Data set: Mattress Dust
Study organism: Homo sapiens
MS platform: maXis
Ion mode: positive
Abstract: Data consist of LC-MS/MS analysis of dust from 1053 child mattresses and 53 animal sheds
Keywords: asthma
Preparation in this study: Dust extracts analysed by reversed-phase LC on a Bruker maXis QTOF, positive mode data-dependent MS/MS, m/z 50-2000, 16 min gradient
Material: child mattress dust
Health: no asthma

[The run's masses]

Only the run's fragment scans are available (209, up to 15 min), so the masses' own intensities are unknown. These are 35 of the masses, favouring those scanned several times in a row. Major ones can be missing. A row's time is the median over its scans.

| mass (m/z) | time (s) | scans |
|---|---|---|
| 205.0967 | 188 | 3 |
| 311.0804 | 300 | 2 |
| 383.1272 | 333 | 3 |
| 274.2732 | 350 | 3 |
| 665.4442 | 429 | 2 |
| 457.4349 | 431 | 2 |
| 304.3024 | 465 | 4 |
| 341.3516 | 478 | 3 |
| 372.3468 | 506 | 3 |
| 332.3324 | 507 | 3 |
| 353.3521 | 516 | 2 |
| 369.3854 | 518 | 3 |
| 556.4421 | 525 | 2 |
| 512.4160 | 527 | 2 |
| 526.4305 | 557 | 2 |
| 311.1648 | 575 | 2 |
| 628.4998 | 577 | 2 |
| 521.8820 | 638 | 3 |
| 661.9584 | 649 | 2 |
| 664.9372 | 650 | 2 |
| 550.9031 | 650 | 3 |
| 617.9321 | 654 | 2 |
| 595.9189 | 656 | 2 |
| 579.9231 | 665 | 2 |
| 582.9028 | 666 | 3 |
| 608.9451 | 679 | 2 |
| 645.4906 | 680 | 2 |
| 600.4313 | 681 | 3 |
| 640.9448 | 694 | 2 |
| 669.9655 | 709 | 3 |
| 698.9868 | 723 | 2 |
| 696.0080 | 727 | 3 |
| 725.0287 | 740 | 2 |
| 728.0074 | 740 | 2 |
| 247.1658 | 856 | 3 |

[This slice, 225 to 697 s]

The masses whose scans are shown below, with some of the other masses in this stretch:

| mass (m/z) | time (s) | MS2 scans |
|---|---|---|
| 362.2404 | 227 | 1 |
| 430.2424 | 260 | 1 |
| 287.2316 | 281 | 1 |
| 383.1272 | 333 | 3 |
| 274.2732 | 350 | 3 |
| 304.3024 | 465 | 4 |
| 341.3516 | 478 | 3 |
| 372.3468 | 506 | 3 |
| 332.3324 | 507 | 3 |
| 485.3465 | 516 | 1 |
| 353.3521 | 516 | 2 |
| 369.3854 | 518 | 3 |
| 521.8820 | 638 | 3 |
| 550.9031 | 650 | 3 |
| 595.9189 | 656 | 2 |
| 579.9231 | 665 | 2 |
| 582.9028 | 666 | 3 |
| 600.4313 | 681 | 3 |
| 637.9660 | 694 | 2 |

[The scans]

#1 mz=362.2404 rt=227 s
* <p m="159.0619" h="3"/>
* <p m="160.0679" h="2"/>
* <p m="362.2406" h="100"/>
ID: [M+Na]+ of C18H33N3O3; best candidate, uncertain: O=C1CCCCCNC(=O)CCCCCNC(=O)CCCCCN1. This ion alone may not settle the call. (p = 0.69)

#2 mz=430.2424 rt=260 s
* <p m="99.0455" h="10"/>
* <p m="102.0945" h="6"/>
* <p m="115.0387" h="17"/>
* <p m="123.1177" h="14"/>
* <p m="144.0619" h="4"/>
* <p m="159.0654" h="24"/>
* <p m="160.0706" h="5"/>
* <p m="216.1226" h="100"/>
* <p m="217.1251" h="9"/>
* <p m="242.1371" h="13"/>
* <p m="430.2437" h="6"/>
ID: [M+H]+ of C21H35NO8, probably COC(=O)CCC(=O)OCCN1C(C)(C)CC(OC(=O)CCC(=O)OC)CC1(C)C. (p = 0.78).
Structure candidates for C21H35NO8 [M+H]+, most likely first: COC(=O)CCC(=O)OCCN1C(C)(C)CC(OC(=O)CCC(=O)OC)CC1(C)C: 0.78; none of these: 0.22

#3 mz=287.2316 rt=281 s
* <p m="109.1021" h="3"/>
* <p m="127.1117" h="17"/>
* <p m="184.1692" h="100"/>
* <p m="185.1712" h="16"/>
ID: [M+H]+ of C15H30N2O3, probably carboxymethyl-dimethyl-[3-(octanoylamino)propyl]azanium, CCCCCCCC(=O)NCCC[N+](C)(C)CC(=O)[O-]. (p = 0.82).
Structure candidates for C15H30N2O3 [M+H]+, most likely first: carboxymethyl-dimethyl-[3-(octanoylamino)propyl]azanium, CCCCCCCC(=O)NCCC[N+](C)(C)CC(=O)[O-]: 0.82; none of these: 0.18

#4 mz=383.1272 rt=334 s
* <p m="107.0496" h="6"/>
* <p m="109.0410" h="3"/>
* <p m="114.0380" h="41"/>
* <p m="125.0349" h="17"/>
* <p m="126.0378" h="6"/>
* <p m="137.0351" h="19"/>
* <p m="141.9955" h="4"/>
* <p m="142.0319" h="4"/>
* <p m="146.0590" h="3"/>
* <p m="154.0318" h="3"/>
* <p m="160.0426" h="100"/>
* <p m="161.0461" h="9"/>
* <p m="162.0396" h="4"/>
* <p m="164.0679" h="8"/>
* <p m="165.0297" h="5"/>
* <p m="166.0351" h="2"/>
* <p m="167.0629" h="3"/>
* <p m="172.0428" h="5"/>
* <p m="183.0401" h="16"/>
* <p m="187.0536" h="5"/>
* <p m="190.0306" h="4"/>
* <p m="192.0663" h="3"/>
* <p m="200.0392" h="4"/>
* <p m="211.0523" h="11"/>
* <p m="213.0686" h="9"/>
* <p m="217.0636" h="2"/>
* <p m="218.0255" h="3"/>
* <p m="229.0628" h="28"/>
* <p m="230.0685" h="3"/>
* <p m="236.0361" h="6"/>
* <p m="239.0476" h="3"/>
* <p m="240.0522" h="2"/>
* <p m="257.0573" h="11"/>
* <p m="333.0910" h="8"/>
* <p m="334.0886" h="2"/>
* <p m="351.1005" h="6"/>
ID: Candidate ion formulas, none certain: C17H23N2O6S+ 0.13. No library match.

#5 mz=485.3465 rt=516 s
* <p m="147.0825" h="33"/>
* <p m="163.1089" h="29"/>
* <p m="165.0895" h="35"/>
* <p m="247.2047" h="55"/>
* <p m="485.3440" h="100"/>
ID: Assigned ions: 247.2047 C17H27O+, 165.0895 C10H13O2+. Ion formula probably C27H49O7+. (p = 0.64).
Structure candidates for C27H48O7 [M+H]+, most likely first: CCCCCCCCCc1ccc(OCCOCCOCCOCCOCCOCCO)cc1: 0.33; CCCCCCCCCc1ccccc1OCCOCCOCCOCCOCCOCCO: 0.13; CCC(C)CCC(CC)c1ccc(OCCOCCOCCOCCOCCOCCO)cc1: 0.03; none of these: 0.51

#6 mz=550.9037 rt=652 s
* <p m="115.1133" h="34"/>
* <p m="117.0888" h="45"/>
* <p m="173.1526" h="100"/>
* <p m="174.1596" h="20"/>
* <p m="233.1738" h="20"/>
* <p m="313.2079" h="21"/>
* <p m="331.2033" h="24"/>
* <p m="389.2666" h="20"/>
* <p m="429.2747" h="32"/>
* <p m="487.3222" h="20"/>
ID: Small ions: 174.1596 C8H20N3O+, 115.1133 C7H15O+. No formula scored well. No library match.

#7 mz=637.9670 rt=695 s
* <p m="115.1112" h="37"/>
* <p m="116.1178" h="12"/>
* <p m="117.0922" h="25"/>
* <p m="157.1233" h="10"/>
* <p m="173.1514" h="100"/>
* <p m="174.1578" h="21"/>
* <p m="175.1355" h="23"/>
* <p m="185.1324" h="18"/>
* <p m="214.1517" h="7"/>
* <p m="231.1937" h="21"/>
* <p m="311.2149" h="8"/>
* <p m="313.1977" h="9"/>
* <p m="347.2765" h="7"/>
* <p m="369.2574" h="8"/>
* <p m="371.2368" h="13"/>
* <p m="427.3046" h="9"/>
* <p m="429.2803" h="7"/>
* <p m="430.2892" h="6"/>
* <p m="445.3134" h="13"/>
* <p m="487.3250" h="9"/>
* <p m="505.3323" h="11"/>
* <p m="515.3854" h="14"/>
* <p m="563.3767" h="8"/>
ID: Small ions: 174.1578 C8H20N3O+, 116.1178 C5H14N3+. No formula scored well. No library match.

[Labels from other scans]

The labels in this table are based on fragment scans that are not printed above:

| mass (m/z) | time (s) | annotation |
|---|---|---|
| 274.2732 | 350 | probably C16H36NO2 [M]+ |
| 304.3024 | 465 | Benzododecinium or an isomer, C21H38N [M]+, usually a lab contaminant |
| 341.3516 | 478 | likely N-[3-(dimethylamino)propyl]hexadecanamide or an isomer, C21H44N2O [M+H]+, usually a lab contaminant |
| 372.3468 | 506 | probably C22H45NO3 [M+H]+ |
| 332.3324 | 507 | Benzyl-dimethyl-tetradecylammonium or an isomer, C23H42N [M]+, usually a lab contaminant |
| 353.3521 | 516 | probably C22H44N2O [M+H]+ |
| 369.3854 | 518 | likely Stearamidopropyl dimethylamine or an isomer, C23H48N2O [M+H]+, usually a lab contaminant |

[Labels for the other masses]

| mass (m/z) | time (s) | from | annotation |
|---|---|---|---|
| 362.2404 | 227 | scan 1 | tentatively O=C1CCCCCNC(=O)CCCCCNC(=O)CCCCCN1, C18H33N3O3 [M+Na]+, usually a lab contaminant |
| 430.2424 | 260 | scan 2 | likely COC(=O)CCC(=O)OCCN1C(C)(C)CC(OC(=O)CCC(=O)OC)CC1(C)C, C21H35NO8 [M+H]+, usually a lab contaminant |
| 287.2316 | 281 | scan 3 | likely carboxymethyl-dimethyl-[3-(octanoylamino)propyl]azanium, C15H30N2O3 [M+H]+, usually a lab contaminant |
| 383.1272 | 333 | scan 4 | unlabelled |
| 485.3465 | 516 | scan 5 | tentatively C27H49O7+ |
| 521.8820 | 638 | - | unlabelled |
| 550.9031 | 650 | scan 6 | unlabelled |
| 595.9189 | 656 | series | likely an ethoxylated polymer, one of a series 44.026 Da apart in neutral mass |
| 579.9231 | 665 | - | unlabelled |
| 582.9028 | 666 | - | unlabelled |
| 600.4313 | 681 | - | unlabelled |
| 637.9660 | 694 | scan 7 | unlabelled |